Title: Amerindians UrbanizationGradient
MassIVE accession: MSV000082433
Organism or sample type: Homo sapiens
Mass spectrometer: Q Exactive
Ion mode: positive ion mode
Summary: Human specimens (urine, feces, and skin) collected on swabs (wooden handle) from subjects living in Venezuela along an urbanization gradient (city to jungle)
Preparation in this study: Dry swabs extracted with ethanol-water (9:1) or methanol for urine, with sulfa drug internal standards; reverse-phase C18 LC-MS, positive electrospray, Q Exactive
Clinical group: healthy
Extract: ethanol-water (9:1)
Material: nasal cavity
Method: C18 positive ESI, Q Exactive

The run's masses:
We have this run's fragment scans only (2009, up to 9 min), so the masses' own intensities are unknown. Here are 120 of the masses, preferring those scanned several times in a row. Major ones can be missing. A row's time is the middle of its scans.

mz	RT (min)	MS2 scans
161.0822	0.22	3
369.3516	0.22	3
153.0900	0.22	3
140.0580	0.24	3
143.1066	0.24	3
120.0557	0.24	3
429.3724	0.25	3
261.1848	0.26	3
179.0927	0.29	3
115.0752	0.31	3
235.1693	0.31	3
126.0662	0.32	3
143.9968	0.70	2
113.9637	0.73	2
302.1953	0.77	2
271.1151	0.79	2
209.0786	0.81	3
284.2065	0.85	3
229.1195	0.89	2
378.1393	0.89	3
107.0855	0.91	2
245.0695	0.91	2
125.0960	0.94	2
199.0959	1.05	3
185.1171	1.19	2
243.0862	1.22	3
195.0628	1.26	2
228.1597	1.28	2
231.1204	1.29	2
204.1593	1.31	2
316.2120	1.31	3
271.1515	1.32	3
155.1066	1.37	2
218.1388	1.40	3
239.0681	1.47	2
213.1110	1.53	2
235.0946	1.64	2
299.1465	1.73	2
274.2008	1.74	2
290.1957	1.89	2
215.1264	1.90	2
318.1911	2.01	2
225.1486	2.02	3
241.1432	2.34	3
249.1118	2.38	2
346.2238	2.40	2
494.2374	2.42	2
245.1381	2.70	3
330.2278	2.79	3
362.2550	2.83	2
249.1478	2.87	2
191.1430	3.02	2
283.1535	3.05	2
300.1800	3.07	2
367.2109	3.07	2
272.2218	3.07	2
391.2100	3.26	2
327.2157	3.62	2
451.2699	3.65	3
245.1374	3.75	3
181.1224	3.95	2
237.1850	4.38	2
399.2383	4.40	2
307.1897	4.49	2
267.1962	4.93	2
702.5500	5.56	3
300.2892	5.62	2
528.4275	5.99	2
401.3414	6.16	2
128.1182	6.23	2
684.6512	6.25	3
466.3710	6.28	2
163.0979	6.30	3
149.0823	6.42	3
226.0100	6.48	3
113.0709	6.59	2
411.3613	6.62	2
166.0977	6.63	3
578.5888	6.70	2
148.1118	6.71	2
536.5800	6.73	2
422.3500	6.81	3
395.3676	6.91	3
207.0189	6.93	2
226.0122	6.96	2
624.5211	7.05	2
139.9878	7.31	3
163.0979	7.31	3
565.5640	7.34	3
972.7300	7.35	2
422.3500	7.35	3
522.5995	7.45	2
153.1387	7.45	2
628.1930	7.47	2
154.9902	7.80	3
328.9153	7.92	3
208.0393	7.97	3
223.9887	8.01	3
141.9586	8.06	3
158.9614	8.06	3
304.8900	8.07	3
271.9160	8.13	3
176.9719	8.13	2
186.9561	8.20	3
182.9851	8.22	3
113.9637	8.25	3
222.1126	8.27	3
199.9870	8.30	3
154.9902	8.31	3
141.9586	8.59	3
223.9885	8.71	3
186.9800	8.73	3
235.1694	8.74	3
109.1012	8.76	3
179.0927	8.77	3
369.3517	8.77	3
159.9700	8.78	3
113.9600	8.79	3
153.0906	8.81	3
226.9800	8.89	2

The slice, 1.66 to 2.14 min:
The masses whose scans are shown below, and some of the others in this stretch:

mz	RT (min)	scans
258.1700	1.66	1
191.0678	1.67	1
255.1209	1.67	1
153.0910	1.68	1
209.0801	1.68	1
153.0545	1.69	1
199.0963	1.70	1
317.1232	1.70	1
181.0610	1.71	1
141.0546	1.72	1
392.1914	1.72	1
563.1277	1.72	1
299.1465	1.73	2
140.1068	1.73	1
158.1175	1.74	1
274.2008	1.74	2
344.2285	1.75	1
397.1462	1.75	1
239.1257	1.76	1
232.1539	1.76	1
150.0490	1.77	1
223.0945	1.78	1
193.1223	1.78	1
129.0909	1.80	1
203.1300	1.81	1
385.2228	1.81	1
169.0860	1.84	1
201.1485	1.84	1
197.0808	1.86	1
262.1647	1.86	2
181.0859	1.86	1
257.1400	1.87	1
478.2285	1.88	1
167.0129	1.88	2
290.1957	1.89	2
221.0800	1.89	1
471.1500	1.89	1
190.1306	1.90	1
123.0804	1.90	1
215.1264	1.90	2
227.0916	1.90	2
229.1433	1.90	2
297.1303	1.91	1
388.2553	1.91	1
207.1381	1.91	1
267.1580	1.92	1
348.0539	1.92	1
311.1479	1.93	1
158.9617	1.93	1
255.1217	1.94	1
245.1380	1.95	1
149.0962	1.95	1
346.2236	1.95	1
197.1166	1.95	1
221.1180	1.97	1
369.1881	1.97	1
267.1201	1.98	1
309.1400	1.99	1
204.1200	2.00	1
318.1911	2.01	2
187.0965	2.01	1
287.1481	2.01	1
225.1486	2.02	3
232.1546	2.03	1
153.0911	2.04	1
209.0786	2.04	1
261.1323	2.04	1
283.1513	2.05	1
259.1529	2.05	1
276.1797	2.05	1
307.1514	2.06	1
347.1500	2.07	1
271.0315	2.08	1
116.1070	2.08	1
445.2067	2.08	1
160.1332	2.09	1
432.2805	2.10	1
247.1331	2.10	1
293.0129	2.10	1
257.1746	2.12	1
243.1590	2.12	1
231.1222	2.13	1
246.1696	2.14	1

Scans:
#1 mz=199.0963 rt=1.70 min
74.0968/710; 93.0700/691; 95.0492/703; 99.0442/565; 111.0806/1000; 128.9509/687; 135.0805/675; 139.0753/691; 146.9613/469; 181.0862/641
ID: The ion is C10H15O4+. Estimated probability 0.99.
Peak assignments:
m/z 181.0862 C10H13O3+
m/z 139.0753 C8H11O2+
m/z 135.0805 C9H11O+
m/z 111.0806 C7H11O+
m/z 99.0442 C5H7O2+
m/z 95.0492 C6H7O+
m/z 93.0700 C7H9+

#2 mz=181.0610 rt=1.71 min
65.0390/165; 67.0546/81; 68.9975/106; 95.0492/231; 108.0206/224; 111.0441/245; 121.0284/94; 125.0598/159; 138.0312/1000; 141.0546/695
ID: Tentative composition C8H9N2O3+. Estimated probability 0.81.
Peak assignments:
m/z 141.0546 C7H9O3+
m/z 138.0312 C7H6O3+•
m/z 125.0598 C7H9O2+
m/z 121.0284 C7H5O2+
m/z 111.0441 C6H7O2+
m/z 108.0206 C6H4O2+•
m/z 95.0492 C6H7O+
m/z 68.9975 C3HO2+
m/z 67.0546 C5H7+
m/z 65.0390 C5H5+

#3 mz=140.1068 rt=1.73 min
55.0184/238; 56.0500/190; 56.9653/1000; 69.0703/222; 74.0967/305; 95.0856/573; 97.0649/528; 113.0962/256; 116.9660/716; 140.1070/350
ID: The ion is C8H14NO+. Estimated probability 0.93.
Peak assignments:
m/z 140.1070 precursor
m/z 113.0962 C7H13O+
m/z 97.0649 C6H9O+
m/z 95.0856 C7H11+
m/z 74.0967 C4H12N+
m/z 69.0703 C5H9+
m/z 56.0500 C3H6N+
m/z 55.0184 C3H3O+

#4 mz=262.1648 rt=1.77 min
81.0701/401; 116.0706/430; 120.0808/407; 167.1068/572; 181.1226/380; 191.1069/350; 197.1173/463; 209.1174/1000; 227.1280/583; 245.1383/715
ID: The ion is C12H24NO5+. Estimated probability 1.00.
Peak assignments:
m/z 245.1383 C12H21O5+
m/z 227.1280 C12H19O4+
m/z 209.1174 C12H17O3+
m/z 197.1173 C11H17O3+
m/z 191.1069 C12H15O2+
m/z 181.1226 C11H17O2+
m/z 167.1068 C10H15O2+
m/z 81.0701 C6H9+

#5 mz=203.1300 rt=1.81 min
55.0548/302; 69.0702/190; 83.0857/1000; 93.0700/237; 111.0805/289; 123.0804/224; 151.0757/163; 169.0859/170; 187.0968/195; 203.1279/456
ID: Likely formula C10H18O4 ([M+H]+, ion C10H19O4+). Estimated probability 0.78.
Peak assignments:
m/z 203.1279 precursor
m/z 187.0968 C9H15O4+
m/z 169.0859 C9H13O3+
m/z 151.0757 C9H11O2+
m/z 111.0805 C7H11O+
m/z 93.0700 C7H9+
m/z 83.0857 C6H11+
m/z 69.0702 C5H9+
m/z 55.0548 C4H7+

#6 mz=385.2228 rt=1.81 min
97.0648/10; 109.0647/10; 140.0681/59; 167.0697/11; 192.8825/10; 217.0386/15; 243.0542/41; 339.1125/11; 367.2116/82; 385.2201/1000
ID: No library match. No confident formula. Neutral losses: H2O to 367.2116.

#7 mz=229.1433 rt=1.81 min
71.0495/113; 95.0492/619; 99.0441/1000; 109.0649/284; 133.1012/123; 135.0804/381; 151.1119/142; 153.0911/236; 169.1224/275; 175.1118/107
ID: Likely formula C12H20O4 ([M+H]+, ion C12H21O4+). Estimated probability 0.97.
Peak assignments:
m/z 175.1118 C12H15O+
m/z 169.1224 C10H17O2+
m/z 153.0911 C9H13O2+
m/z 151.1119 C10H15O+
m/z 135.0804 C9H11O+
m/z 109.0649 C7H9O+
m/z 99.0441 C5H7O2+
m/z 95.0492 C6H7O+
m/z 71.0495 C4H7O+

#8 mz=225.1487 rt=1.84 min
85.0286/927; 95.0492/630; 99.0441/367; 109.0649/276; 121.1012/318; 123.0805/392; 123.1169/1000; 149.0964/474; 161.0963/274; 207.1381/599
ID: The ion is C13H21O3+. Estimated probability 1.00.
Peak assignments:
m/z 207.1381 C13H19O2+
m/z 161.0963 C11H13O+
m/z 149.0964 C10H13O+
m/z 123.1169 C9H15+
m/z 109.0649 C7H9O+
m/z 99.0441 C5H7O2+
m/z 95.0492 C6H7O+
m/z 85.0286 C4H5O2+

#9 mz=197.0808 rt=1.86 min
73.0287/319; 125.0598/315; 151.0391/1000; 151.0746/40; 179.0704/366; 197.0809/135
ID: The ion is C10H13O4+. Estimated probability 1.00. Class: Organooxygen compounds.
Peak assignments:
m/z 197.0809 precursor
m/z 179.0704 C10H11O3+
m/z 151.0746 C9H11O2+
m/z 151.0391 C8H7O3+
m/z 125.0598 C7H9O2+
m/z 73.0287 C3H5O2+

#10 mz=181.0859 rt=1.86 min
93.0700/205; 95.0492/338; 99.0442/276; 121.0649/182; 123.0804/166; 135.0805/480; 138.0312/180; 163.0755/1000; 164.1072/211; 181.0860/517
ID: The ion is C10H13O3+. Estimated probability 1.00.
Peak assignments:
m/z 181.0860 precursor
m/z 163.0755 C10H11O2+
m/z 138.0312 C7H6O3+•
m/z 135.0805 C9H11O+
m/z 121.0649 C8H9O+
m/z 99.0442 C5H7O2+
m/z 95.0492 C6H7O+
m/z 93.0700 C7H9+

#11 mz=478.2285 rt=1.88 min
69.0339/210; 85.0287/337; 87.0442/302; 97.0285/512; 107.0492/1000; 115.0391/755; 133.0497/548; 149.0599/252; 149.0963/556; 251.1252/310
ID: C21H32O11, [M+NH4]+, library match (level 2). SMILES CC(CCc1ccc(O)cc1)OC1OC(COC2OCC(O)(CO)C2O)C(O)C(O)C1O Stereochemistry is not determined.
Peak assignments:
m/z 149.0963 C10H13O+
m/z 149.0599 C9H9O2+
m/z 133.0497 C5H9O4+
m/z 115.0391 C5H7O3+
m/z 107.0492 C7H7O+
m/z 97.0285 C5H5O2+
m/z 87.0442 C4H7O2+
m/z 85.0287 C4H5O2+
m/z 69.0339 C4H5O+

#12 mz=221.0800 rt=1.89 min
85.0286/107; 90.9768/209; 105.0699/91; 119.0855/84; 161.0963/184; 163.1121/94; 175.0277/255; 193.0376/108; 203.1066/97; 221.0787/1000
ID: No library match. No confident formula. Low-mass fragments fit 119.0855 C9H11+, 105.0699 C8H9+, 85.0286 C4H5O2+.

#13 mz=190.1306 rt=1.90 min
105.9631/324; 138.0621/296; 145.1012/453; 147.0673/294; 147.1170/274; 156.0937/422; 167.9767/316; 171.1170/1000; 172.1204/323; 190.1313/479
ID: The ion is C13H17O+. What was isolated is the M+1 isotope of that ion. Estimated probability 0.94.

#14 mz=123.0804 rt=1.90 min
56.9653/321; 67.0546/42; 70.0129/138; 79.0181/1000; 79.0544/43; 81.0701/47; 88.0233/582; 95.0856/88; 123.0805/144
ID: Likely formula C8H10O ([M+H]+, ion C8H11O+).

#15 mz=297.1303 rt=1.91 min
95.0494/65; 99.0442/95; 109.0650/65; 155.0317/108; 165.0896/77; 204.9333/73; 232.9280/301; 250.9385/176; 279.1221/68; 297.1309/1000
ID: Tentative composition C13H22NaO6+. Estimated probability 0.63.
Peak assignments:
m/z 297.1309 precursor
m/z 279.1221 C13H20NaO5+
m/z 165.0896 C8H14NaO2+
m/z 155.0317 C5H8NaO4+
m/z 109.0650 C7H9O+
m/z 99.0442 C5H7O2+
m/z 95.0494 C6H7O+

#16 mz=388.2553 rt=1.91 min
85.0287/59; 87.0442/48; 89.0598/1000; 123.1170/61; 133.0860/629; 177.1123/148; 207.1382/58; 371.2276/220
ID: Likely Octaethylene glycol, OCCOCCOCCOCCOCCOCCOCCOCCO (C16H34O9, [M+NH4]+). Estimated probability 0.74.
Candidates for C16H34O9 [M+NH4]+, with the chance of each:
Octaethylene glycol, OCCOCCOCCOCCOCCOCCOCCOCCO 74%
none of these 26%
Peak assignments:
m/z 371.2276 C16H35O9+
m/z 207.1382 C13H19O2+
m/z 177.1123 C8H17O4+
m/z 123.1170 C9H15+
m/z 89.0598 C4H9O2+
m/z 87.0442 C4H7O2+
m/z 85.0287 C4H5O2+

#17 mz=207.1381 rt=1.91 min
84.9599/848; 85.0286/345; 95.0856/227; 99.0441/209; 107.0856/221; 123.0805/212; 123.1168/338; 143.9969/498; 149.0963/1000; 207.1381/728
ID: The ion is C13H19O2+. Estimated probability 1.00.
Peak assignments:
m/z 207.1381 precursor
m/z 149.0963 C10H13O+
m/z 123.1168 C9H15+
m/z 107.0856 C8H11+
m/z 99.0441 C5H7O2+
m/z 95.0856 C7H11+
m/z 85.0286 C4H5O2+

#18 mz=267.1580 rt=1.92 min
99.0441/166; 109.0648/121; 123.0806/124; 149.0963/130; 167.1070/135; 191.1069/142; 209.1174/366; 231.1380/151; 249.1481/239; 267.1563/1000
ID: The ion is C15H23O4+. Estimated probability 1.00.
Peak assignments:
m/z 267.1563 precursor
m/z 249.1481 C15H21O3+
m/z 231.1380 C15H19O2+
m/z 209.1174 C12H17O3+
m/z 191.1069 C12H15O2+
m/z 167.1070 C10H15O2+
m/z 149.0963 C10H13O+
m/z 109.0648 C7H9O+
m/z 99.0441 C5H7O2+

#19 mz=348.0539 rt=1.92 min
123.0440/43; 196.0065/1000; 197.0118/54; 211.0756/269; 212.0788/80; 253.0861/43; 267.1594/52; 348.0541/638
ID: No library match. Candidate ion formulas, none certain: C16H14NO6S+ 0.37.

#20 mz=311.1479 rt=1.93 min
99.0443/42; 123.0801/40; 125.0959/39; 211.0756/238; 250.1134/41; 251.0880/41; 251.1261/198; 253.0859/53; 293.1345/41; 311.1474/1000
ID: Tentative composition C14H24NaO6+. Estimated probability 0.72.
Peak assignments:
m/z 311.1474 precursor
m/z 251.1261 C12H20NaO4+
m/z 251.0880 C11H16NaO5+
m/z 99.0443 C5H7O2+

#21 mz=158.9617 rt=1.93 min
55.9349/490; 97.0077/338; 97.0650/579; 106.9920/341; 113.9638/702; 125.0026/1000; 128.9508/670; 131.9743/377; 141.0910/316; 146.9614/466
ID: Reads as salt cluster ion. Estimated probability 0.97.

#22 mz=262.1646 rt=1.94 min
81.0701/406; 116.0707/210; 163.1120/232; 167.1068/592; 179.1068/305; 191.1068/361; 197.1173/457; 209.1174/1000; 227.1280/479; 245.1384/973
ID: The ion is C12H24NO5+. Estimated probability 1.00.
Peak assignments:
m/z 245.1384 C12H21O5+
m/z 227.1280 C12H19O4+
m/z 209.1174 C12H17O3+
m/z 197.1173 C11H17O3+
m/z 191.1068 C12H15O2+
m/z 179.1068 C11H15O2+
m/z 167.1068 C10H15O2+
m/z 163.1120 C11H15O+
m/z 81.0701 C6H9+

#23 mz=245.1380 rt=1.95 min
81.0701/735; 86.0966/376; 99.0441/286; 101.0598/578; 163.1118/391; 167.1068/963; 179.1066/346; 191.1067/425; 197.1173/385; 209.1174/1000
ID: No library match. No confident formula. Neutral losses: 2 H2O to 209.1174, 3 H2O to 191.1067. Low-mass fragments fit 101.0598 C5H9O2+, 86.0966 C5H12N+, 81.0701 C6H9+.

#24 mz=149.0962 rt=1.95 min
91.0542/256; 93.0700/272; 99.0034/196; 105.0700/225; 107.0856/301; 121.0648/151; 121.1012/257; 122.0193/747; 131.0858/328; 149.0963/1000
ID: The ion is C10H13O+. Estimated probability 1.00.
Peak assignments:
m/z 149.0963 precursor
m/z 131.0858 C10H11+
m/z 121.0648 C8H9O+
m/z 107.0856 C8H11+
m/z 105.0700 C8H9+
m/z 93.0700 C7H9+
m/z 91.0542 C7H7+

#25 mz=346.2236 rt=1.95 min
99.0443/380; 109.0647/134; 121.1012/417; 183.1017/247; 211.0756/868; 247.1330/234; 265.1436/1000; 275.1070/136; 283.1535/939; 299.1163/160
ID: Tentative composition C17H32NO6+. This scan alone may not settle the call. Estimated probability 0.72.
Peak assignments:
m/z 283.1535 C15H23O5+
m/z 265.1436 C15H21O4+
m/z 247.1330 C15H19O3+
m/z 183.1017 C10H15O3+
m/z 109.0647 C7H9O+
m/z 99.0443 C5H7O2+

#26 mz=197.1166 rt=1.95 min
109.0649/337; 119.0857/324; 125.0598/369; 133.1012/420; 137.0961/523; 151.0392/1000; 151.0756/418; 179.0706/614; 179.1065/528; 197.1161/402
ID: The ion is C11H17O3+. Estimated probability 1.00.
Peak assignments:
m/z 197.1161 precursor
m/z 179.1065 C11H15O2+
m/z 151.0756 C9H11O2+
m/z 137.0961 C9H13O+
m/z 125.0598 C7H9O2+
m/z 119.0857 C9H11+
m/z 109.0649 C7H9O+

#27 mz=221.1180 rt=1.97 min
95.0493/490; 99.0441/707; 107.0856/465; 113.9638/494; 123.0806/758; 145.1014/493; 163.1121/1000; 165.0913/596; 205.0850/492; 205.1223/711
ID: The ion is C13H17O3+. Estimated probability 0.99.
Peak assignments:
m/z 165.0913 C10H13O2+
m/z 163.1121 C11H15O+
m/z 145.1014 C11H13+
m/z 107.0856 C8H11+
m/z 99.0441 C5H7O2+
m/z 95.0493 C6H7O+

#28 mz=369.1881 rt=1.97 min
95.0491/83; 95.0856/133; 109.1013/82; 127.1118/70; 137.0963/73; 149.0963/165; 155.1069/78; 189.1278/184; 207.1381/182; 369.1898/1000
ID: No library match. Candidate ion formulas, none certain: C17H30NaO7+ 0.43; C14H29N2O9+ 0.18. Low-mass fragments fit 155.1069 C9H15O2+, 149.0963 C10H13O+, 137.0963 C9H13O+, 109.1013 C8H13+, 95.0856 C7H11+.

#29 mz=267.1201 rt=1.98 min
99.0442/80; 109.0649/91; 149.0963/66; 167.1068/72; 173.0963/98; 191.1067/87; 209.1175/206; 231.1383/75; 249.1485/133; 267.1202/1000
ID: Likely formula C12H20O5 ([M+Na]+, ion C12H20NaO5+). Estimated probability 0.87.
Peak assignments:
m/z 267.1202 precursor
m/z 209.1175 C12H17O3+
m/z 191.1067 C12H15O2+
m/z 173.0963 C12H13O+
m/z 167.1068 C10H15O2+
m/z 149.0963 C10H13O+
m/z 109.0649 C7H9O+
m/z 99.0442 C5H7O2+

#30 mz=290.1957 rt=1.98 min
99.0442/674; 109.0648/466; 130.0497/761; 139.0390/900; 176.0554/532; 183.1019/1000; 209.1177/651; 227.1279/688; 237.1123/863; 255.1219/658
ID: Tentative composition C14H28NO5+. This scan alone may not settle the call. Estimated probability 0.80.
Peak assignments:
m/z 227.1279 C12H19O4+
m/z 209.1177 C12H17O3+
m/z 176.0554 C6H10NO5+
m/z 139.0390 C7H7O3+
m/z 130.0497 C5H8NO3+
m/z 109.0648 C7H9O+
m/z 99.0442 C5H7O2+

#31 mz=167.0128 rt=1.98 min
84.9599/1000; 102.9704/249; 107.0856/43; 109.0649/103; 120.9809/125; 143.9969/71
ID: Reads as inorganic or metal-containing ion. Estimated probability 0.80.

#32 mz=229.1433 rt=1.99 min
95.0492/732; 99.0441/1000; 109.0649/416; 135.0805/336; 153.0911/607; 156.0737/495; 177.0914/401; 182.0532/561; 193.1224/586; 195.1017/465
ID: Likely formula C12H20O4 ([M+H]+, ion C12H21O4+). Estimated probability 0.91.
Peak assignments:
m/z 195.1017 C11H15O3+
m/z 193.1224 C12H17O2+
m/z 177.0914 C11H13O2+
m/z 153.0911 C9H13O2+
m/z 135.0805 C9H11O+
m/z 109.0649 C7H9O+
m/z 99.0441 C5H7O2+
m/z 95.0492 C6H7O+

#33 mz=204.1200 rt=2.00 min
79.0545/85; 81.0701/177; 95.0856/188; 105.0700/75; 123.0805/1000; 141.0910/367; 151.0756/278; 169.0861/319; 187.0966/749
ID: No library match. No confident formula.

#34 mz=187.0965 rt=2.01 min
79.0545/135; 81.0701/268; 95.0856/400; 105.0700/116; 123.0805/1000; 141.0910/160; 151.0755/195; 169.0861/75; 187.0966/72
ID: The ion is C9H15O4+. Estimated probability 1.00.
Peak assignments:
m/z 187.0966 precursor
m/z 169.0861 C9H13O3+
m/z 151.0755 C9H11O2+
m/z 141.0910 C8H13O2+
m/z 105.0700 C8H9+
m/z 95.0856 C7H11+
m/z 81.0701 C6H9+
m/z 79.0545 C6H7+

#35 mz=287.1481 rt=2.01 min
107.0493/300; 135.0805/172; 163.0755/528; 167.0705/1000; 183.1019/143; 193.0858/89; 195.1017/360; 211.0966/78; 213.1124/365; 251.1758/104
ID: Likely formula C14H22O6 ([M+H]+, ion C14H23O6+). Estimated probability 0.84.
Candidates for C14H22O6 [M+H]+, with the chance of each:
COc1cc(CCCO)cc(OC)c1OC(CO)CO 13%
none of these 87%
Peak assignments:
m/z 213.1124 C11H17O4+
m/z 211.0966 C11H15O4+
m/z 195.1017 C11H15O3+
m/z 193.0858 C11H13O3+
m/z 183.1019 C10H15O3+
m/z 167.0705 C9H11O3+
m/z 135.0805 C9H11O+
m/z 107.0493 C7H7O+

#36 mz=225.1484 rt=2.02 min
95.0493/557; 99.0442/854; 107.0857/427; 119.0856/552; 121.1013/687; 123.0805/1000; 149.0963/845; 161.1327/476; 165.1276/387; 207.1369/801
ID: The ion is C13H21O3+. Estimated probability 1.00.
Peak assignments:
m/z 165.1276 C11H17O+
m/z 161.1327 C12H17+
m/z 149.0963 C10H13O+
m/z 119.0856 C9H11+
m/z 107.0857 C8H11+
m/z 99.0442 C5H7O2+
m/z 95.0493 C6H7O+

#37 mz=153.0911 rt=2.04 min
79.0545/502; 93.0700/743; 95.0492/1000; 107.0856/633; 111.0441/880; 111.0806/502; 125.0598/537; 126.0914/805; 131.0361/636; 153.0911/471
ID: The ion is C9H13O2+. Estimated probability 0.97.
Peak assignments:
m/z 153.0911 precursor
m/z 125.0598 C7H9O2+
m/z 111.0806 C7H11O+
m/z 111.0441 C6H7O2+
m/z 107.0856 C8H11+
m/z 95.0492 C6H7O+
m/z 93.0700 C7H9+
m/z 79.0545 C6H7+

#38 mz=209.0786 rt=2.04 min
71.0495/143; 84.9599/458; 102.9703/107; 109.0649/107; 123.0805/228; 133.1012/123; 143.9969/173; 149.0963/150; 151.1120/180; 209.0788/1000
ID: Tentative composition C9H14NaO4+.

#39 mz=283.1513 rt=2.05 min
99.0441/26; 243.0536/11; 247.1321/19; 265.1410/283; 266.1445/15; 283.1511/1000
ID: Likely formula C13H24O5 ([M+Na]+, ion C13H24NaO5+). Estimated probability 0.79.
Peak assignments:
m/z 283.1511 precursor
m/z 265.1410 C13H22NaO4+
m/z 99.0441 C5H7O2+

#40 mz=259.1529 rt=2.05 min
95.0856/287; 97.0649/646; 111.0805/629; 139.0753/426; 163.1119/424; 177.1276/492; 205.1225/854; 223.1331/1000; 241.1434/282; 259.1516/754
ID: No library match. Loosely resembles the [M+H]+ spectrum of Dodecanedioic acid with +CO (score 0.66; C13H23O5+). Candidate ion formulas, none certain: C13H23O5+ 0.85. The first would be C13H22O5 as [M+H]+. Assuming C13H23O5+: peaks explained: 241.1434 C13H21O4+, 223.1331 C13H19O3+, 205.1225 C13H17O2+, 177.1276 C12H17O+, 163.1119 C11H15O+, 139.0753 C8H11O2+, 111.0805 C7H11O+, 97.0649 C6H9O+, 95.0856 C7H11+. Neutral losses: H2O to 241.1434, 2 H2O to 223.1331, 3 H2O to 205.1225.

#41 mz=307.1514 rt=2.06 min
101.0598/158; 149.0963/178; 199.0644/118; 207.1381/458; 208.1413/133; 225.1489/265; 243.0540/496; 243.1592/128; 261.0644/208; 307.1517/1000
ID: Likely formula C15H24O5 ([M+Na]+, ion C15H24NaO5+). Estimated probability 0.81.
Peak assignments:
m/z 307.1517 precursor
m/z 243.1592 C13H23O4+
m/z 225.1489 C13H21O3+
m/z 207.1381 C13H19O2+
m/z 149.0963 C10H13O+
m/z 101.0598 C5H9O2+

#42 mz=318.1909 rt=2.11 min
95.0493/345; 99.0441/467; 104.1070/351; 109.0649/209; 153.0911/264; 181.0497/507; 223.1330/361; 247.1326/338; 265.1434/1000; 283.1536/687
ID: The ion is C15H28NO6+. Estimated probability 0.99.
Peak assignments:
m/z 283.1536 C15H23O5+
m/z 265.1434 C15H21O4+
m/z 247.1326 C15H19O3+
m/z 223.1330 C13H19O3+
m/z 153.0911 C9H13O2+
m/z 109.0649 C7H9O+
m/z 99.0441 C5H7O2+
m/z 95.0493 C6H7O+

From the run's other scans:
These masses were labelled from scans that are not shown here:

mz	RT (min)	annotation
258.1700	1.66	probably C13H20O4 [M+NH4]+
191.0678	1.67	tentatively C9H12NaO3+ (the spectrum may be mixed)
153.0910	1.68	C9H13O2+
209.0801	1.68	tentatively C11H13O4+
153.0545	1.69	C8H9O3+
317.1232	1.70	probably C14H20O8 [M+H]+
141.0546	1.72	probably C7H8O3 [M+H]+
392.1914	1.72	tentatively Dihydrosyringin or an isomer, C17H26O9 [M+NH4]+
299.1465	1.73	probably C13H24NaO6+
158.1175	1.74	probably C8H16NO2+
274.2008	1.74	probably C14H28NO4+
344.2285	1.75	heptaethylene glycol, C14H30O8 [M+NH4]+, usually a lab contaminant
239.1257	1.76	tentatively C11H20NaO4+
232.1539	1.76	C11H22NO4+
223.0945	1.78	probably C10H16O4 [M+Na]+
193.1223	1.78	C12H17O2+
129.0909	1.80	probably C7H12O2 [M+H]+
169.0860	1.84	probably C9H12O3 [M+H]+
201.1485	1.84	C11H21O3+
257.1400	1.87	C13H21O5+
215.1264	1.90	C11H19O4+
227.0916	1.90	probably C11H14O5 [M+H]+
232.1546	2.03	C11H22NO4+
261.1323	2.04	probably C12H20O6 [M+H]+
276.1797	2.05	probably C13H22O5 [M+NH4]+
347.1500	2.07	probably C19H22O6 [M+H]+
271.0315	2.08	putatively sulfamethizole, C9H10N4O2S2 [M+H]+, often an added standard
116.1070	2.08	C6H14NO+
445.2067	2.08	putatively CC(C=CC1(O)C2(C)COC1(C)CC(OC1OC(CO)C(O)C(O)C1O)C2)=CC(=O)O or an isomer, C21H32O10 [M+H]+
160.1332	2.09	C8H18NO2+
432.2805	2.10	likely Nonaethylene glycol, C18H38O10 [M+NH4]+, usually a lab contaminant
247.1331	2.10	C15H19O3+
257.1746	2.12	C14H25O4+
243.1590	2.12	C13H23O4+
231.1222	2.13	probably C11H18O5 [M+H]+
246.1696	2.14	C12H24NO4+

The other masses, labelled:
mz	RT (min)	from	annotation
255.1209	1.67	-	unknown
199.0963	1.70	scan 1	C10H15O4+
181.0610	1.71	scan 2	tentatively C8H9N2O3+
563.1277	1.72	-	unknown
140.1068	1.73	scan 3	C8H14NO+
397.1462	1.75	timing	probably [M+Na]+ of the molecule that gives 392.1914 (tentatively Dihydrosyringin or an isomer)
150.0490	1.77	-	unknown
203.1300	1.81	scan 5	probably C10H18O4 [M+H]+
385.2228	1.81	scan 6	unknown
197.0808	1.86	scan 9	C10H13O4+
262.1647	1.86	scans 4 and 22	C12H24NO5+
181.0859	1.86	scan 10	C10H13O3+
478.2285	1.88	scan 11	putatively CC(CCc1ccc(O)cc1)OC1OC(COC2OCC(O)(CO)C2O)C(O)C(O)C1O or an isomer, C21H32O11 [M+NH4]+
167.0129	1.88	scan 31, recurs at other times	probably an inorganic or metal-containing ion (perhaps background, or a peak's tail)
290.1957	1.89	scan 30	tentatively C14H28NO5+
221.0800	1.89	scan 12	unknown
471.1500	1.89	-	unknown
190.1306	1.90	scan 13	perhaps an isotope peak of C13H17O+
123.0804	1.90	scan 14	probably C8H10O [M+H]+
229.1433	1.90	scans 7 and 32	probably C12H20O4 [M+H]+
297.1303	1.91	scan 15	tentatively C13H22NaO6+
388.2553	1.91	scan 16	likely Octaethylene glycol, C16H34O9 [M+NH4]+, usually a lab contaminant
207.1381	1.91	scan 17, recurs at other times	C13H19O2+ (perhaps background, or a peak's tail)
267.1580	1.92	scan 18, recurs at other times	C15H23O4+ (perhaps background, or a peak's tail)
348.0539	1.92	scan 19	unknown
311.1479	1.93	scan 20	tentatively C14H24NaO6+
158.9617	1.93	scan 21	probably a salt cluster ion
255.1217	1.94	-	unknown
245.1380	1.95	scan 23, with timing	probably [M+H]+ of the molecule that gives 267.1201 (C12H20O5)
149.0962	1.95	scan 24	C10H13O+
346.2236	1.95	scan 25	tentatively C17H32NO6+
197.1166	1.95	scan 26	C11H17O3+
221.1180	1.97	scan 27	C13H17O3+
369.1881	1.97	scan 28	unknown
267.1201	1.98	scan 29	probably C12H20O5 [M+Na]+
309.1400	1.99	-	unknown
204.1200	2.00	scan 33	unknown
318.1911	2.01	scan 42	C15H28NO6+
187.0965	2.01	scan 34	C9H15O4+
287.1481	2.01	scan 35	probably C14H22O6 [M+H]+
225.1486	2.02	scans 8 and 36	C13H21O3+
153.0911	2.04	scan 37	C9H13O2+
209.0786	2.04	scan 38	tentatively C9H14NaO4+
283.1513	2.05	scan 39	probably C13H24O5 [M+Na]+
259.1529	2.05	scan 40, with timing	probably [M+H]+ of the molecule that gives 276.1797 (C13H22O5)
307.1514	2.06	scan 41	probably C15H24O5 [M+Na]+
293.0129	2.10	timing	probably [M+Na]+ of the molecule that gives 271.0315 (putatively sulfamethizole), often an added standard

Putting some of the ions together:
- At 1.72 min, 2 masses probably come from one molecule, tentatively Dihydrosyringin or an isomer (C17H26O9): 392.1914 [M+NH4]+ and 397.1462 [M+Na]+.
- At 1.98 min, 2 masses probably come from one molecule, C12H20O5: 267.1201 [M+Na]+ and 245.1380 [M+H]+.
- At 2.05 min, 2 masses probably come from one molecule, C13H22O5: 276.1797 [M+NH4]+ and 259.1529 [M+H]+.
- At 2.08 min, 2 masses probably come from one molecule, putatively sulfamethizole (C9H10N4O2S2), often an added standard: 271.0315 [M+H]+ and 293.0129 [M+Na]+.